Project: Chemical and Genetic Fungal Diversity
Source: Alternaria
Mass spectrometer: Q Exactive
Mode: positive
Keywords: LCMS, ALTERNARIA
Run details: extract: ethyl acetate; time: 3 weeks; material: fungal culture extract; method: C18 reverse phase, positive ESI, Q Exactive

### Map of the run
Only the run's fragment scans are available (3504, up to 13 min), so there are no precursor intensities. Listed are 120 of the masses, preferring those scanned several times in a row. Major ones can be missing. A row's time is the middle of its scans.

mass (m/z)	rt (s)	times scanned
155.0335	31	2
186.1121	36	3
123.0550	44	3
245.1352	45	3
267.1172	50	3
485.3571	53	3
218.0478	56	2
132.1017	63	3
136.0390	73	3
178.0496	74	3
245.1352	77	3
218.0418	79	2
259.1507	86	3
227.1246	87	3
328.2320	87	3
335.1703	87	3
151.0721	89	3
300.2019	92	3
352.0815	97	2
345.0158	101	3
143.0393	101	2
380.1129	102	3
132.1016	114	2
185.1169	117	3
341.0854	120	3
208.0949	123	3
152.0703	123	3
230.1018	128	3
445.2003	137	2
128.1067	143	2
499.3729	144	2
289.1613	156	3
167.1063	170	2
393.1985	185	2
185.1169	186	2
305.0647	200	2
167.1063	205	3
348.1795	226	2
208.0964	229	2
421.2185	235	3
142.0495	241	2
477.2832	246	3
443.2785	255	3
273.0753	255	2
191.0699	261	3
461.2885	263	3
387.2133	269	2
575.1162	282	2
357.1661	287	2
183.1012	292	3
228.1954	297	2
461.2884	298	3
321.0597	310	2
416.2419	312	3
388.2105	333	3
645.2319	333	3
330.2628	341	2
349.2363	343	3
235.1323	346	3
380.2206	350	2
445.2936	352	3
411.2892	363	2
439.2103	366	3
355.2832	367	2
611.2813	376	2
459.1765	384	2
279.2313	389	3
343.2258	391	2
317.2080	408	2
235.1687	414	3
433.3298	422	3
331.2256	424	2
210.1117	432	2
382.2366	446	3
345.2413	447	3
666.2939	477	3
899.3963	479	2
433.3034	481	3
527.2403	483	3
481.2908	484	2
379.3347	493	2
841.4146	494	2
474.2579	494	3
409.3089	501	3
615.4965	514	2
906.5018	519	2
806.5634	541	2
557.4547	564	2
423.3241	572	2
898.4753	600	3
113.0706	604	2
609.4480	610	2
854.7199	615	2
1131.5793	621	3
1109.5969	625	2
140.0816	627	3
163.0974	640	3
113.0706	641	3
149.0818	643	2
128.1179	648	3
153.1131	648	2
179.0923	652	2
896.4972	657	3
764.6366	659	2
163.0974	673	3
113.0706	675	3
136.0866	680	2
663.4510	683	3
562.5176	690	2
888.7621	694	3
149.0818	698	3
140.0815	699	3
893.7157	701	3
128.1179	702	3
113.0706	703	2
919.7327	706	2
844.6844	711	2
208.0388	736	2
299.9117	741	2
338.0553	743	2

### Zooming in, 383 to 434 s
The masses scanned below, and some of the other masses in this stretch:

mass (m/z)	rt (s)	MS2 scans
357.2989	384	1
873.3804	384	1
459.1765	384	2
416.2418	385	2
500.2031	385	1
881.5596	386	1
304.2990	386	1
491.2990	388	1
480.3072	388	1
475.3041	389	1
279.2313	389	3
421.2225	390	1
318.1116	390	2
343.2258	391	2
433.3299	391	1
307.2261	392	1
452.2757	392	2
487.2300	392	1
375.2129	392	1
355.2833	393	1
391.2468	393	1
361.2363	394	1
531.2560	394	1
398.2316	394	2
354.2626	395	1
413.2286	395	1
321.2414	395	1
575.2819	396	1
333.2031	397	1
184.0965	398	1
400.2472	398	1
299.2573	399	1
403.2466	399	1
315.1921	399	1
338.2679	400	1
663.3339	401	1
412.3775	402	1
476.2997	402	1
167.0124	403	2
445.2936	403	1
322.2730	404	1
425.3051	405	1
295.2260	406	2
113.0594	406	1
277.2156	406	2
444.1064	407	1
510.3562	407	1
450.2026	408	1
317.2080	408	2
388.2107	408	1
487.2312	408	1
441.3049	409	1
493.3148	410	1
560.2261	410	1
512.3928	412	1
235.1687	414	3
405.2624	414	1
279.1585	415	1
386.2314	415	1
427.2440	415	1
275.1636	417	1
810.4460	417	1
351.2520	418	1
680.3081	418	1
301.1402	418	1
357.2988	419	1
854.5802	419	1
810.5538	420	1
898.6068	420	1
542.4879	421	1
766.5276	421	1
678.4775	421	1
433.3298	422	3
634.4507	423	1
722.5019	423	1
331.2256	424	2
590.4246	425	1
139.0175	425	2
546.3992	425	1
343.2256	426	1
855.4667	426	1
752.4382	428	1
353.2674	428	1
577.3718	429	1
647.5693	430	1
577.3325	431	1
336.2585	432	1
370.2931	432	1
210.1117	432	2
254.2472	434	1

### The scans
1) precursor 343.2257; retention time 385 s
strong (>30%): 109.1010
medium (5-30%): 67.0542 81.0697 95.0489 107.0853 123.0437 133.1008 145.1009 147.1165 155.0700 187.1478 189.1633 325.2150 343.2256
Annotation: The ion is C22H31O3+. Estimated probability 1.00. Class: Prenol lipids.
Fragment ions:
  343.2256: C22H31O3+ (precursor)
  325.2150: C22H29O2+ (H2O lost)
  189.1633: C14H21+ (C8H10O3 lost)
  187.1478: C14H19+ (C8H12O3 lost)
  155.0700: C8H11O3+ (C14H20 lost)
  147.1165: C11H15+ (C11H16O3 lost)
  145.1009: C11H13+ (C11H18O3 lost)
  133.1008: C10H13+
  123.0437: C7H7O2+
  109.1010: C8H13+
  107.0853: C8H11+
  95.0489: C6H7O+
  81.0697: C6H9+
  67.0542: C5H7+

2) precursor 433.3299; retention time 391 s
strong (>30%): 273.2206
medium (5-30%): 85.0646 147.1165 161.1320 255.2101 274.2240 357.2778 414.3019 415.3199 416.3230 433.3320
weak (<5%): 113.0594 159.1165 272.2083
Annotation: Likely formula C27H44O4 ([M+H]+, ion C27H45O4+). Estimated probability 0.96.
Fragment ions:
  433.3320: C27H45O4+ (precursor)
  415.3199: C27H43O3+ (H2O lost)
  357.2778: C24H37O2+ (C3H8O2 lost)
  273.2206: C19H29O+ (C8H16O3 lost)
  255.2101: C19H27+ (C8H18O4 lost)
  161.1320: C12H17+
  147.1165: C11H15+
  113.0594: C6H9O2+
  85.0646: C5H9O+

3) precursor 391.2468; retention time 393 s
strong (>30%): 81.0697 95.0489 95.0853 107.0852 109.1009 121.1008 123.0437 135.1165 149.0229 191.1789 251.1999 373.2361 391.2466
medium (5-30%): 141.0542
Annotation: The ion is C23H35O5+. Estimated probability 1.00. Class: Prenol lipids.
Fragment ions:
  391.2466: C23H35O5+ (precursor)
  373.2361: C23H33O4+ (H2O lost)
  251.1999: C16H27O2+ (C7H8O3 lost)
  191.1789: C14H23+
  149.0229: C8H5O3+
  141.0542: C7H9O3+
  135.1165: C10H15+
  123.0437: C7H7O2+
  121.1008: C9H13+
  109.1009: C8H13+
  107.0852: C8H11+
  95.0853: C7H11+
  95.0489: C6H7O+
  81.0697: C6H9+

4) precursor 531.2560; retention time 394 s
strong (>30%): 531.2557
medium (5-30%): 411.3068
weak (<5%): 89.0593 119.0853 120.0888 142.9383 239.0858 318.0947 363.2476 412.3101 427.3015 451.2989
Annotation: Precursor loses SO3 to 451.2989. Fragments with one fitting formula: 119.0853 C9H11+.

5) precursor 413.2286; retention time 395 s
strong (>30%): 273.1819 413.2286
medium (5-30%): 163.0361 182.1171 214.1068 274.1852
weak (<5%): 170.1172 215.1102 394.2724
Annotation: Tentatively Tricycloalternarene D, CC(=O)COC(C)CCCC(C)C1=CCC2(C)OC3=C(CC12)C(=O)C(O)CC3 or a related isomer (C23H34O5, [M+Na]+). Estimated probability 0.51.
Ranked candidates for C23H34O5 [M+Na]+:
  Tricycloalternarene D, CC(=O)COC(C)CCCC(C)C1=CCC2(C)OC3=C(CC12)C(=O)C(O)CC3 (0.42)
  CC(=O)OCC(C)CCCC(C)C1=CCC2(C)OC3=C(CC12)C(=O)C(O)CC3 (0.10)
  other (0.48)
Fragment ions:
  413.2286: C23H34NaO5+ (precursor)
  273.1819: C16H26NaO2+ (C7H8O3 lost)
  163.0361: C7H8NaO3+

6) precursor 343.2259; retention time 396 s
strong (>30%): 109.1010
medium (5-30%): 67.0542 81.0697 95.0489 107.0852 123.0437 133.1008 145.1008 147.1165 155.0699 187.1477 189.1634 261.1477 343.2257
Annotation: The ion is C22H31O3+. Estimated probability 1.00. Class: Prenol lipids.
Fragment ions:
  343.2257: C22H31O3+ (precursor)
  261.1477: C16H21O3+ (C6H10 lost)
  189.1634: C14H21+ (C8H10O3 lost)
  187.1477: C14H19+ (C8H12O3 lost)
  155.0699: C8H11O3+ (C14H20 lost)
  147.1165: C11H15+ (C11H16O3 lost)
  145.1008: C11H13+ (C11H18O3 lost)
  133.1008: C10H13+
  123.0437: C7H7O2+
  109.1010: C8H13+
  107.0852: C8H11+
  95.0489: C6H7O+
  81.0697: C6H9+
  67.0542: C5H7+

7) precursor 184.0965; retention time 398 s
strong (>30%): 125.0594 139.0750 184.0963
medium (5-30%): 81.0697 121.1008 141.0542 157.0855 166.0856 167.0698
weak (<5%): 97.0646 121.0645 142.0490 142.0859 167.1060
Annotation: Likely formula C9H13NO3 ([M+H]+, ion C9H14NO3+). Estimated probability 0.91.
Ranked candidates for C9H13NO3 [M+H]+:
  3-Aipta, CC(=O)C1=C(O)C(C(C)C)NC1=O (0.15)
  other (0.85)
Fragment ions:
  184.0963: C9H14NO3+ (precursor)
  167.0698: C9H11O3+ (NH3 lost)
  166.0856: C9H12NO2+ (H2O lost)
  157.0855: C8H13O3+ (HCN lost)
  142.0859: C7H12NO2+ (C2H2O lost)
  142.0490: C6H8NO3+ (C3H6 lost)
  141.0542: C7H9O3+ (C2H5N lost)
  139.0750: C8H11O2+ (CH3NO lost)
  125.0594: C7H9O2+ (C2H5NO lost)
  121.0645: C8H9O+ (CH5NO2 lost)
  97.0646: C6H9O+ (C3H5NO2 lost)
  81.0697: C6H9+ (C3H5NO3 lost)

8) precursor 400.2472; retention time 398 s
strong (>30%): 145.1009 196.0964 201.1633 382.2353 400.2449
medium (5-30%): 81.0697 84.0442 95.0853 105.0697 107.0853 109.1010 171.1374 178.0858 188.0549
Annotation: [M+H]+ of C24H33NO4. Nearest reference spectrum Altersetin, CC=CC=CC1C=CC2CC(C)CCC2C1(C)C(O)=C1C(=O)C(C(C)O)N=C1O; the fit is partial, so an isomer is as likely. The spectrum does not separate it from CC=CC=CC1C=CC2CC(C)CCC2C1(C)C(=O)c1c(O)[nH]c(C(C)O)c1O. (Pyrrolines).
Fragment ions:
  400.2449: C24H34NO4+ (precursor)
  201.1633: C15H21+ (C9H13NO4 lost)
  196.0964: C10H14NO3+
  178.0858: C10H12NO2+
  145.1009: C11H13+
  109.1010: C8H13+
  107.0853: C8H11+
  105.0697: C8H9+
  95.0853: C7H11+
  84.0442: C4H6NO+
  81.0697: C6H9+

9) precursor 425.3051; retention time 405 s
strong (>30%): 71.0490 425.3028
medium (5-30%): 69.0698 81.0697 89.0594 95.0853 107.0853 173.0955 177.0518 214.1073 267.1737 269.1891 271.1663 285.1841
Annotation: Tentative composition C28H41O3+. This scan alone may not settle the call. Estimated probability 0.89.
Fragment ions:
  425.3028: C28H41O3+ (precursor)
  285.1841: C19H25O2+ (C9H16O lost)
  269.1891: C19H25O+ (C9H16O2 lost)
  267.1737: C19H23O+ (C9H18O2 lost)
  173.0955: C12H13O+
  107.0853: C8H11+
  95.0853: C7H11+
  81.0697: C6H9+
  71.0490: C4H7O+
  69.0698: C5H9+

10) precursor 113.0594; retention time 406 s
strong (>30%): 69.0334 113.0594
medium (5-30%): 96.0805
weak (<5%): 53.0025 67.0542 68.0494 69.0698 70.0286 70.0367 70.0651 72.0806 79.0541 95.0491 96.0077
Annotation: Tentatively (Hydroxyethyl)methacrylate, C=C(C)C(=O)OCCO (C6H10O3, [M+H-H2O]+). Estimated probability 0.67.
Ranked candidates for C6H10O3 [M+H-H2O]+:
  (Hydroxyethyl)methacrylate, C=C(C)C(=O)OCCO (0.67)
  other (0.33)
Fragment ions:
  113.0594: C6H9O2+ (precursor)
  69.0698: C5H9+ (CO2 lost)
  69.0334: C4H5O+ (C2H4O lost)

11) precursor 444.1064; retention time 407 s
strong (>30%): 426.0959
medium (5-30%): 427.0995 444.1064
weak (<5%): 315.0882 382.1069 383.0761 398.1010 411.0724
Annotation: Likely formula C25H17NO7 ([M+H]+, ion C25H18NO7+). Estimated probability 0.74.
Ranked candidates for C25H17NO7 [M+H]+:
  COc1ccc2c3c(n(-c4ccc(O)c(C(=O)O)c4)c(=O)c2c1OC)-c1ccccc1C3=O (0.35)
  other (0.65)
Fragment ions:
  444.1064: C25H18NO7+ (precursor)
  426.0959: C25H16NO6+ (H2O lost)
  398.1010: C24H16NO5+ (CH2O2 lost)

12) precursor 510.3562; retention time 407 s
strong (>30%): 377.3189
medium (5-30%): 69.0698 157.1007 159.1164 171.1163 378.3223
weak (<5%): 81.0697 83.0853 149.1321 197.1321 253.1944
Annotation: Tentative composition C32H48NO4+. Estimated probability 0.88.
Fragment ions:
  377.3189: C28H41+ (C4H7NO4 lost)
  253.1944: C19H25+
  171.1163: C13H15+
  159.1164: C12H15+
  157.1007: C12H13+
  69.0698: C5H9+

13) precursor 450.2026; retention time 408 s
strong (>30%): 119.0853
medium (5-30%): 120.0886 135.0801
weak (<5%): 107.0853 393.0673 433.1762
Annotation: Likely formula C24H29ClO5 ([M+NH4]+, ion C24H33ClNO5+). This ion alone may not settle the call. Estimated probability 0.72.
Fragment ions:
  433.1762: C24H30ClO5+ (NH3 lost)
  135.0801: C9H11O+
  119.0853: C9H11+

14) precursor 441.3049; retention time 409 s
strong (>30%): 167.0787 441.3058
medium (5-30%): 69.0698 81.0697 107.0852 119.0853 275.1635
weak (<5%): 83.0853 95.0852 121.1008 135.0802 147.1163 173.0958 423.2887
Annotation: Fragments with one fitting formula: 119.0853 C9H11+, 107.0852 C8H11+, 95.0852 C7H11+, 81.0697 C6H9+, 69.0698 C5H9+.

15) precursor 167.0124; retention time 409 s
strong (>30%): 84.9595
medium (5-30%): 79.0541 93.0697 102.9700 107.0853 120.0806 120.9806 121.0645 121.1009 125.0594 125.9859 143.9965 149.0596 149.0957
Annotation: Tentative composition C11H3O2+. Possibly formed in the source. Some main peaks are unassigned, so the spectrum may be mixed.

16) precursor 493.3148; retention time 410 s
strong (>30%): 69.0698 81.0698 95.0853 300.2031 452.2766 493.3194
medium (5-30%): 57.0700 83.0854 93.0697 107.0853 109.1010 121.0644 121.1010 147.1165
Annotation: The ion is C28H45O7+. This scan alone may not settle the call. Estimated probability 0.92.
Fragment ions:
  493.3194: C28H45O7+ (precursor)
  452.2766: C25H40O7+•
  147.1165: C11H15+
  121.1010: C9H13+
  121.0644: C8H9O+
  109.1010: C8H13+
  107.0853: C8H11+
  95.0853: C7H11+
  93.0697: C7H9+
  83.0854: C6H11+
  81.0698: C6H9+
  69.0698: C5H9+
  57.0700: C4H9+

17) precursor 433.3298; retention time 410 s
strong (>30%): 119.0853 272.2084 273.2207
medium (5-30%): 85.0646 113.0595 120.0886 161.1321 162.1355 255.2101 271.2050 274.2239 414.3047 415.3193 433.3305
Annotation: Tentatively Barbourgenin, CC1C2C(CC3C4CCC5CC(O)CCC5(C)C4CCC32C)OC12CCC(CO)CO2 or a related isomer (C27H44O4, [M+H]+). Estimated probability 0.51.
Fragment ions:
  433.3305: C27H45O4+ (precursor)
  415.3193: C27H43O3+ (H2O lost)
  273.2207: C19H29O+ (C8H16O3 lost)
  271.2050: C19H27O+ (C8H18O3 lost)
  255.2101: C19H27+ (C8H18O4 lost)
  161.1321: C12H17+
  119.0853: C9H11+
  113.0595: C6H9O2+
  85.0646: C5H9O+

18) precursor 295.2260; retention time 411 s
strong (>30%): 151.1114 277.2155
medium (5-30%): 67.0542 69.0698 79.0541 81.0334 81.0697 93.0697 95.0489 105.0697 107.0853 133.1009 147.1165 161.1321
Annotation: Tentatively the lipid FA 18:3;O (C18H30O3, [M+H]+). Estimated probability 0.56.
Fragment ions:
  277.2155: C18H29O2+ (H2O lost)
  161.1321: C12H17+ (C6H14O3 lost)
  151.1114: C10H15O+ (C8H16O2 lost)
  147.1165: C11H15+ (C7H16O3 lost)
  133.1009: C10H13+ (C8H18O3 lost)
  107.0853: C8H11+ (C10H20O3 lost)
  105.0697: C8H9+ (C10H22O3 lost)
  95.0489: C6H7O+
  93.0697: C7H9+
  81.0697: C6H9+
  81.0334: C5H5O+
  79.0541: C6H7+
  69.0698: C5H9+
  67.0542: C5H7+

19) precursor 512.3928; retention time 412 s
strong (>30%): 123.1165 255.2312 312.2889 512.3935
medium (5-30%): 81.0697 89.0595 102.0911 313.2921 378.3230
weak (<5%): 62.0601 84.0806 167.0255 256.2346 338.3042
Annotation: Likely formula C29H53NO6 ([M+H]+, ion C29H54NO6+). Estimated probability 0.75.
Ranked candidates for C29H53NO6 [M+H]+:
  CCCCCCCCCCCCCC(=O)OCCN1C(C)(C)CC(OC(=O)CCC(=O)O)CC1(C)C (in silico) (0.17)
  other (0.83)
Fragment ions:
  512.3935: C29H54NO6+ (precursor)
  312.2889: C19H38NO2+
  255.2312: C16H31O2+
  123.1165: C9H15+
  102.0911: C5H12NO+
  84.0806: C5H10N+
  81.0697: C6H9+

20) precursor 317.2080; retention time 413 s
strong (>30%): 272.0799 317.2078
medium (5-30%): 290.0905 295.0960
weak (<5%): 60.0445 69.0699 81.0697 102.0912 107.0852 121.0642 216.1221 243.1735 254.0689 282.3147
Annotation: Elutes with scan 18, and together they fit one molecule, C18H30O3, as [M+H]+ there and [M+Na]+ here. The ion is then C18H30NaO3+.

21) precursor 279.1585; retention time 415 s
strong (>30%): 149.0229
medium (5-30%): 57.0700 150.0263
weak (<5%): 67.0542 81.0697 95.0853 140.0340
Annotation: Tentatively Dibutyl phthalate, CCCCOC(=O)c1ccccc1C(=O)OCCCC or a related isomer (C16H22O4, [M+H]+). Estimated probability 0.67. Class: Benzene and substituted derivatives.
Fragment ions:
  149.0229: C8H5O3+ (C8H18O lost)
  57.0700: C4H9+

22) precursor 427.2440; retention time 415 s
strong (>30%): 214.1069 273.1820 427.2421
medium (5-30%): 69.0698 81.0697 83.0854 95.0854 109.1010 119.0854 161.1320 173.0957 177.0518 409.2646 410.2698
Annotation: Likely formula C24H36O5 ([M+Na]+, ion C24H36NaO5+). This scan alone may not settle the call. Estimated probability 0.82.
Fragment ions:
  427.2421: C24H36NaO5+ (precursor)
  273.1820: C16H26NaO2+ (C8H10O3 lost)
  177.0518: C8H10NaO3+
  173.0957: C12H13O+
  161.1320: C12H17+
  119.0854: C9H11+
  109.1010: C8H13+
  95.0854: C7H11+
  83.0854: C6H11+
  81.0697: C6H9+
  69.0698: C5H9+

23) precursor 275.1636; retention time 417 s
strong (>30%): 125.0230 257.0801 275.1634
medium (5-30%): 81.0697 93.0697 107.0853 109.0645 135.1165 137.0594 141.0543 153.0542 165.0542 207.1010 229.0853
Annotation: Likely formula C17H22O3 ([M+H]+, ion C17H23O3+). Estimated probability 0.76.
Ranked candidates for C17H22O3 [M+H]+:
  Cc1c(O)cc(C2C(C)C=CC3CCCCC32)oc1=O (0.24)
  CC=CC=CCCCCC=Cc1cc(O)c(C)c(=O)o1 (0.19)
  other (0.57)
Fragment ions:
  275.1634: C17H23O3+ (precursor)
  207.1010: C12H15O3+ (C5H8 lost)
  165.0542: C9H9O3+ (C8H14 lost)
  153.0542: C8H9O3+ (C9H14 lost)
  141.0543: C7H9O3+ (C10H14 lost)
  137.0594: C8H9O2+ (C9H14O lost)
  135.1165: C10H15+ (C7H8O3 lost)
  125.0230: C6H5O3+ (C11H18 lost)
  109.0645: C7H9O+ (C10H14O2 lost)
  107.0853: C8H11+ (C9H12O3 lost)
  93.0697: C7H9+ (C10H14O3 lost)
  81.0697: C6H9+ (C11H14O3 lost)

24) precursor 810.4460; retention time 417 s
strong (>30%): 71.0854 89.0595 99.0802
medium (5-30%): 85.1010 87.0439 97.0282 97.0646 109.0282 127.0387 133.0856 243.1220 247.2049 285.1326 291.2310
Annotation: Likely formula C38H64O17 ([M+NH4]+, ion C38H68NO17+). Estimated probability 0.78. Class: Saccharolipids.
Fragment ions:
  291.2310: C19H31O2+
  285.1326: C14H21O6+
  247.2049: C17H27O+
  243.1220: C12H19O5+
  133.0856: C6H13O3+
  127.0387: C6H7O3+
  109.0282: C6H5O2+
  99.0802: C6H11O+
  97.0646: C6H9O+
  97.0282: C5H5O2+
  89.0595: C4H9O2+
  87.0439: C4H7O2+
  85.1010: C6H13+
  71.0854: C5H11+

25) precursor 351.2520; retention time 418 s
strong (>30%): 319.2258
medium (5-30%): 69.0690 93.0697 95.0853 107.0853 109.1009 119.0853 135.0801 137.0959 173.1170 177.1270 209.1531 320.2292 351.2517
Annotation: Likely formula C21H34O4 ([M+H]+, ion C21H35O4+). Estimated probability 0.81.
Fragment ions:
  351.2517: C21H35O4+ (precursor)
  319.2258: C20H31O3+ (CH4O lost)
  209.1531: C13H21O2+ (C8H14O2 lost)
  177.1270: C12H17O+ (C9H18O3 lost)
  173.1170: C9H17O3+ (C12H18O lost)
  137.0959: C9H13O+
  135.0801: C9H11O+
  119.0853: C9H11+
  109.1009: C8H13+
  107.0853: C8H11+
  95.0853: C7H11+
  93.0697: C7H9+
  69.0690: C5H9+

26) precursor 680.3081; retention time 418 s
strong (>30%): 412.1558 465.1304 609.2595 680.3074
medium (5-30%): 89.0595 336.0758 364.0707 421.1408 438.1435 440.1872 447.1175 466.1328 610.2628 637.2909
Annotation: Fragments with one fitting formula: 89.0595 C4H9O2+. Commonly read as 89.0595 (polyethylene glycol unit), though other structures fit.

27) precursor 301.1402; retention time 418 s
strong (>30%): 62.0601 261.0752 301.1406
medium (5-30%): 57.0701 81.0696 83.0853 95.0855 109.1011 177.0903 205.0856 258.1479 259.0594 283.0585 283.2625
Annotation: Elutes with scan 21, and together they fit one molecule, C16H22O4, as [M+H]+ there and [M+Na]+ here. That would make the ion C16H22NaO4+.

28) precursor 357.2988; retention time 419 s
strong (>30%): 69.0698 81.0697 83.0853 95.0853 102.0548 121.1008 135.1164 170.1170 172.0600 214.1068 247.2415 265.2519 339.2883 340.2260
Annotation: The ion is C21H41O4+. Estimated probability 1.00. Class: Glycerolipids.
Fragment ions:
  339.2883: C21H39O3+ (H2O lost)
  265.2519: C18H33O+ (C3H8O3 lost)
  247.2415: C18H31+
  135.1164: C10H15+
  121.1008: C9H13+
  95.0853: C7H11+
  83.0853: C6H11+
  81.0697: C6H9+
  69.0698: C5H9+

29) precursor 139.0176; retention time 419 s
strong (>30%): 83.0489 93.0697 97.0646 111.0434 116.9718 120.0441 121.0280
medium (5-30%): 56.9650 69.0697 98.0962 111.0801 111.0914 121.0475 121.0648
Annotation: Likely calcium adduct ion: CaC4H7N2O+. This scan alone may not settle the call. Estimated probability 0.77.

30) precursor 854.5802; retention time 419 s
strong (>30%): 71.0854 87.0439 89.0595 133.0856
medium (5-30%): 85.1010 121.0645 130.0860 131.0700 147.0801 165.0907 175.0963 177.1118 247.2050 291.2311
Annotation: Tentatively CCCCCCCCCc1ccc(OCCOCCOCCOCCOCCOCCOCCOCCOCCOCCOCCOCCOCCOCCO)cc1 or a related isomer (C43H80O15, [M+NH4]+). Estimated probability 0.52. Class: Phenol ethers.
Ranked candidates for C43H80O15 [M+NH4]+:
  CCCCCCCCCc1ccc(OCCOCCOCCOCCOCCOCCOCCOCCOCCOCCOCCOCCOCCOCCO)cc1 (0.33)
  CCC(C)CCC(CC)c1ccc(OCCOCCOCCOCCOCCOCCOCCOCCOCCOCCOCCOCCOCCOCCO)cc1 (0.06)
  CCCCCCC(C)(C)c1ccc(OCCOCCOCCOCCOCCOCCOCCOCCOCCOCCOCCOCCOCCOCCO)cc1 (0.04)
  other (0.57)
Fragment ions:
  291.2311: C19H31O2+
  247.2050: C17H27O+
  177.1118: C8H17O4+
  175.0963: C8H15O4+
  165.0907: C10H13O2+
  147.0801: C10H11O+
  133.0856: C6H13O3+
  131.0700: C6H11O3+
  121.0645: C8H9O+
  89.0595: C4H9O2+
  87.0439: C4H7O2+
  85.1010: C6H13+
  71.0854: C5H11+

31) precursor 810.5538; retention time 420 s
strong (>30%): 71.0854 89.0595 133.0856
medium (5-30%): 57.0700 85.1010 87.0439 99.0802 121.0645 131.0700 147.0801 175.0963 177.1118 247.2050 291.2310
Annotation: Tentatively CCCCCCCCCc1ccc(OCCOCCOCCOCCOCCOCCOCCOCCOCCOCCOCCOCCOCCO)cc1 or a related isomer (C41H76O14, [M+NH4]+). Estimated probability 0.52.
Ranked candidates for C41H76O14 [M+NH4]+:
  CCCCCCCCCc1ccc(OCCOCCOCCOCCOCCOCCOCCOCCOCCOCCOCCOCCOCCO)cc1 (0.23)
  CCCCCCC(C)(C)c1ccc(OCCOCCOCCOCCOCCOCCOCCOCCOCCOCCOCCOCCOCCO)cc1 (0.05)
  CCC(C)CCC(CC)c1ccc(OCCOCCOCCOCCOCCOCCOCCOCCOCCOCCOCCOCCOCCO)cc1 (0.05)
  CCCCCC(C)(CC)c1ccc(OCCOCCOCCOCCOCCOCCOCCOCCOCCOCCOCCOCCOCCO)cc1 (0.03)
  other (0.64)
Fragment ions:
  291.2310: C19H31O2+
  247.2050: C17H27O+
  177.1118: C8H17O4+
  175.0963: C8H15O4+
  147.0801: C10H11O+
  133.0856: C6H13O3+
  131.0700: C6H11O3+
  121.0645: C8H9O+
  99.0802: C6H11O+
  89.0595: C4H9O2+
  87.0439: C4H7O2+
  85.1010: C6H13+
  71.0854: C5H11+
  57.0700: C4H9+

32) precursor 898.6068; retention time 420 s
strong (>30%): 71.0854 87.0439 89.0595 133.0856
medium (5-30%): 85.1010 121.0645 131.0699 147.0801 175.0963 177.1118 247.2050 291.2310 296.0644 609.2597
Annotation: Tentatively CCCCCCCCCc1ccc(OCCOCCOCCOCCOCCOCCOCCOCCOCCOCCOCCOCCOCCOCCOCCO)cc1 or a related isomer (C45H84O16, [M+NH4]+). Estimated probability 0.52.
Ranked candidates for C45H84O16 [M+NH4]+:
  CCCCCCCCCc1ccc(OCCOCCOCCOCCOCCOCCOCCOCCOCCOCCOCCOCCOCCOCCOCCO)cc1 (0.39)
  CCC(C)CCC(CC)c1ccc(OCCOCCOCCOCCOCCOCCOCCOCCOCCOCCOCCOCCOCCOCCOCCO)cc1 (0.04)
  other (0.57)
Fragment ions:
  291.2310: C19H31O2+
  247.2050: C17H27O+
  177.1118: C8H17O4+
  175.0963: C8H15O4+
  147.0801: C10H11O+
  133.0856: C6H13O3+
  131.0699: C6H11O3+
  121.0645: C8H9O+
  89.0595: C4H9O2+
  87.0439: C4H7O2+
  85.1010: C6H13+
  71.0854: C5H11+

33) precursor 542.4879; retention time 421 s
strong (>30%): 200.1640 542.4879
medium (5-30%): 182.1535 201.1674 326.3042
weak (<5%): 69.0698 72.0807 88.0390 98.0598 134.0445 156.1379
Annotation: Tentative composition C31H64N3O4+. Estimated probability 0.58.
Fragment ions:
  542.4879: C31H64N3O4+ (precursor)
  326.3042: C20H40NO2+
  200.1640: C11H22NO2+
  182.1535: C11H20NO+

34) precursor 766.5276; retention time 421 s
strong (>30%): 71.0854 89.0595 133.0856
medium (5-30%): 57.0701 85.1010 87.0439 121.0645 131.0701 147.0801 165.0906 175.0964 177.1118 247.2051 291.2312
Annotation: Tentatively CCCCCCCCCc1ccc(OCCOCCOCCOCCOCCOCCOCCOCCOCCOCCOCCOCCO)cc1 or a related isomer (C39H72O13, [M+NH4]+). Estimated probability 0.52.
Ranked candidates for C39H72O13 [M+NH4]+:
  CCCCCCCCCc1ccc(OCCOCCOCCOCCOCCOCCOCCOCCOCCOCCOCCOCCO)cc1 (0.33)
  CCCCCCC(C)(C)c1ccc(OCCOCCOCCOCCOCCOCCOCCOCCOCCOCCOCCOCCO)cc1 (0.04)
  other (0.63)
Fragment ions:
  291.2312: C19H31O2+
  247.2051: C17H27O+
  177.1118: C8H17O4+
  175.0964: C8H15O4+
  165.0906: C10H13O2+
  147.0801: C10H11O+
  133.0856: C6H13O3+
  131.0701: C6H11O3+
  121.0645: C8H9O+
  89.0595: C4H9O2+
  87.0439: C4H7O2+
  85.1010: C6H13+
  71.0854: C5H11+
  57.0701: C4H9+

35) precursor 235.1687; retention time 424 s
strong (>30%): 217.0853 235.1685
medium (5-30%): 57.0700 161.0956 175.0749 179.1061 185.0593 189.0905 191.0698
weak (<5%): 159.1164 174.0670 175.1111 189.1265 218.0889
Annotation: Likely formula C15H22O2 ([M+H]+, ion C15H23O2+).

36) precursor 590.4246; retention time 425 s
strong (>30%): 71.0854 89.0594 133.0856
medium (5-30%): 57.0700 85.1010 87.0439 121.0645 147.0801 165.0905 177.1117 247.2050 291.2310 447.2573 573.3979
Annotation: Tentatively CCCCCCCCCc1ccc(OCCOCCOCCOCCOCCOCCOCCOCCO)cc1 or a related isomer (C31H56O9, [M+NH4]+). Estimated probability 0.52. Class: Phenol ethers.
Ranked candidates for C31H56O9 [M+NH4]+:
  CCCCCCCCCc1ccc(OCCOCCOCCOCCOCCOCCOCCOCCO)cc1 (0.30)
  CCCCCCC(C)(C)c1ccc(OCCOCCOCCOCCOCCOCCOCCOCCO)cc1 (0.20)
  other (0.50)
Fragment ions:
  573.3979: C31H57O9+ (NH3 lost)
  447.2573: C22H39O9+ (C9H21N lost)
  291.2310: C19H31O2+
  247.2050: C17H27O+
  165.0905: C10H13O2+
  147.0801: C10H11O+
  121.0645: C8H9O+
  87.0439: C4H7O2+
  85.1010: C6H13+
  71.0854: C5H11+
  57.0700: C4H9+

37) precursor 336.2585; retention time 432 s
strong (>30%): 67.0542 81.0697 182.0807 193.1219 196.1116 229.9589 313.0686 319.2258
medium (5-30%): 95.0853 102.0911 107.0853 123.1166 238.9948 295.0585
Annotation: Fragments with one fitting formula: 123.1166 C9H15+, 107.0853 C8H11+, 102.0911 C5H12NO+, 95.0853 C7H11+, 81.0697 C6H9+, 67.0542 C5H7+.

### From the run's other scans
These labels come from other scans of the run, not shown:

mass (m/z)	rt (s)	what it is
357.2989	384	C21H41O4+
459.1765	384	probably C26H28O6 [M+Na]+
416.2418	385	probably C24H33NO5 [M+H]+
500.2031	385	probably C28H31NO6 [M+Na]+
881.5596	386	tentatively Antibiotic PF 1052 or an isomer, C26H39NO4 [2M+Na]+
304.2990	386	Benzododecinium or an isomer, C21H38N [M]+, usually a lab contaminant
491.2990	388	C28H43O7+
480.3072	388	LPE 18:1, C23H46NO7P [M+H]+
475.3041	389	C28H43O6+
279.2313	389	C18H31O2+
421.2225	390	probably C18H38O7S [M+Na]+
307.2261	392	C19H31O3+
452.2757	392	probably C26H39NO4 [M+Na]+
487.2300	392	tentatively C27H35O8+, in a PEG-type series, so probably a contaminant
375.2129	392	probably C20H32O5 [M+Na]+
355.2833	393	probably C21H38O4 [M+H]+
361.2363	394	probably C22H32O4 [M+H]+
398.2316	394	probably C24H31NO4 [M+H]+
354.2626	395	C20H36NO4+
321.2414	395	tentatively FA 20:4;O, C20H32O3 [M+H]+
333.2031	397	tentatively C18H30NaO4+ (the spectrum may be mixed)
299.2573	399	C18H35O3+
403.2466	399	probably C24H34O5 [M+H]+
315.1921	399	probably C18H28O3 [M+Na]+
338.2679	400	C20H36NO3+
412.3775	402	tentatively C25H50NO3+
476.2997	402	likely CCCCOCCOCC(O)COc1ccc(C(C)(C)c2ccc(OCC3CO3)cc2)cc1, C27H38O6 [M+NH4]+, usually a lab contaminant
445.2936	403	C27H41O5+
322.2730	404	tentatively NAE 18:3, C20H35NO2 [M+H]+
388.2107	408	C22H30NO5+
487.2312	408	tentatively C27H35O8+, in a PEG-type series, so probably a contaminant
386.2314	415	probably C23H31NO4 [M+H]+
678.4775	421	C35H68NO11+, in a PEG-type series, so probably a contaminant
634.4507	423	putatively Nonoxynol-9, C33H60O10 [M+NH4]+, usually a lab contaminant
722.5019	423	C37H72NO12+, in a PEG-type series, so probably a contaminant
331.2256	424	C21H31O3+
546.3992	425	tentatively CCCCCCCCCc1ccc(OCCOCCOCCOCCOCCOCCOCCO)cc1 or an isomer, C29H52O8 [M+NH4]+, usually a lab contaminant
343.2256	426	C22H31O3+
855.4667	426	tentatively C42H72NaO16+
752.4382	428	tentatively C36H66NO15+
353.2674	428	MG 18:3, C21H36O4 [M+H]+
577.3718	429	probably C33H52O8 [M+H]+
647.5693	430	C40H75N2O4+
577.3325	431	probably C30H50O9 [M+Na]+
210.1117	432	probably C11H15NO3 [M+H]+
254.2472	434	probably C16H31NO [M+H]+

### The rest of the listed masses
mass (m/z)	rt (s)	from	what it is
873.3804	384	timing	probably [2M+H]+ of the molecule that gives 459.1765 (C26H28O6)
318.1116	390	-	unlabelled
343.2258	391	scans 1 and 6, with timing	probably [M+H-H2O]+ of the molecule that gives 361.2363 (C22H32O4)
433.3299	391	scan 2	probably C27H44O4 [M+H]+
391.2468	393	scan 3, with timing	probably [M+H]+ of the molecule that gives 413.2286 (tentatively Tricycloalternarene D or an isomer)
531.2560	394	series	probably an ethoxylated polymer, in a series 44.026 Da apart in neutral mass
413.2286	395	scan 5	tentatively Tricycloalternarene D or an isomer, C23H34O5 [M+Na]+
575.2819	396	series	probably an ethoxylated polymer, in a series 44.026 Da apart in neutral mass
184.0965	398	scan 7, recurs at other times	probably C9H13NO3 [M+H]+ (perhaps background, or a peak's tail)
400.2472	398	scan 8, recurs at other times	tentatively Altersetin or an isomer, C24H33NO4 [M+H]+ (perhaps background, or a peak's tail)
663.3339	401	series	probably an ethoxylated polymer, in a series 44.026 Da apart in neutral mass
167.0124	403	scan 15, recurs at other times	tentatively C11H3O2+ (the spectrum may be mixed) (perhaps background, or a peak's tail)
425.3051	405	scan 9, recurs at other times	tentatively C28H41O3+ (perhaps background, or a peak's tail)
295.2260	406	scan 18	tentatively FA 18:3;O, C18H30O3 [M+H]+
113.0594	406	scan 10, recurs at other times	tentatively (Hydroxyethyl)methacrylate, C6H10O3 [M+H-H2O]+, usually a lab contaminant (perhaps background, or a peak's tail)
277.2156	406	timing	probably [M+H-H2O]+ of the molecule that gives 295.2260 (tentatively FA 18:3;O)
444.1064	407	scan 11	probably C25H17NO7 [M+H]+
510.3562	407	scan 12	tentatively C32H48NO4+
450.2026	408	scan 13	probably C24H29ClO5 [M+NH4]+
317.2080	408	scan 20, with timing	probably [M+Na]+ of the molecule that gives 295.2260 (tentatively FA 18:3;O)
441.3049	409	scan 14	unlabelled
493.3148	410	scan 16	probably C28H45O7+
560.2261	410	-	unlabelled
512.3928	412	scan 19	probably C29H53NO6 [M+H]+
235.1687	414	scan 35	probably C15H22O2 [M+H]+
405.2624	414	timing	probably [M+H]+ of the molecule that gives 427.2440 (C24H36O5)
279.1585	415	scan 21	tentatively Dibutyl phthalate or an isomer, C16H22O4 [M+H]+, usually a lab contaminant
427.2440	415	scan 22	probably C24H36O5 [M+Na]+
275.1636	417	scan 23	probably C17H22O3 [M+H]+
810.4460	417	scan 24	probably C38H64O17 [M+NH4]+
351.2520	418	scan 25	probably C21H34O4 [M+H]+
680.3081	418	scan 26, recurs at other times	unlabelled (perhaps background, or a peak's tail)
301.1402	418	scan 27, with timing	probably [M+Na]+ of the molecule that gives 279.1585 (tentatively Dibutyl phthalate or an isomer), usually a lab contaminant
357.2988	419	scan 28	C21H41O4+
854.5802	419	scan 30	tentatively CCCCCCCCCc1ccc(OCCOCCOCCOCCOCCOCCOCCOCCOCCOCCOCCOCCOCCOCCO)cc1 or an isomer, C43H80O15 [M+NH4]+, usually a lab contaminant
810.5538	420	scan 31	tentatively CCCCCCCCCc1ccc(OCCOCCOCCOCCOCCOCCOCCOCCOCCOCCOCCOCCOCCO)cc1 or an isomer, C41H76O14 [M+NH4]+, usually a lab contaminant
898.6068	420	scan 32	tentatively CCCCCCCCCc1ccc(OCCOCCOCCOCCOCCOCCOCCOCCOCCOCCOCCOCCOCCOCCOCCO)cc1 or an isomer, C45H84O16 [M+NH4]+, usually a lab contaminant
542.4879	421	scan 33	tentatively C31H64N3O4+
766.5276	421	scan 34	tentatively CCCCCCCCCc1ccc(OCCOCCOCCOCCOCCOCCOCCOCCOCCOCCOCCOCCO)cc1 or an isomer, C39H72O13 [M+NH4]+, usually a lab contaminant
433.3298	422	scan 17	tentatively Barbourgenin or an isomer, C27H44O4 [M+H]+
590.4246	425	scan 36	tentatively CCCCCCCCCc1ccc(OCCOCCOCCOCCOCCOCCOCCOCCO)cc1 or an isomer, C31H56O9 [M+NH4]+, usually a lab contaminant
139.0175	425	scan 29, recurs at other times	probably a calcium adduct ion (perhaps background, or a peak's tail)
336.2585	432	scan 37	unlabelled
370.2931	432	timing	probably [M+NH4]+ of the molecule that gives 353.2674 (MG 18:3)

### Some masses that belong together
- At 384 s, 2 masses probably come from one molecule, C26H28O6: 459.1765 [M+Na]+ and 873.3804 [2M+H]+.
- At 394 s, 2 masses probably come from one molecule, C22H32O4: 361.2363 [M+H]+ and 343.2258 [M+H-H2O]+.
- At 395 s, 2 masses probably come from one molecule, tentatively Tricycloalternarene D or an isomer (C23H34O5): 413.2286 [M+Na]+ and 391.2468 [M+H]+.
- At 406 s, 3 masses probably come from one molecule, tentatively FA 18:3;O (C18H30O3): 295.2260 [M+H]+, 317.2080 [M+Na]+ and 277.2156 [M+H-H2O]+.
- At 415 s, 2 masses probably come from one molecule, tentatively Dibutyl phthalate or an isomer (C16H22O4), usually a lab contaminant: 279.1585 [M+H]+ and 301.1402 [M+Na]+.
- At 415 s, 2 masses probably come from one molecule, C24H36O5: 427.2440 [M+Na]+ and 405.2624 [M+H]+.
- At 428 s, 2 masses probably come from one molecule, MG 18:3 (C21H36O4): 353.2674 [M+H]+ and 370.2931 [M+NH4]+.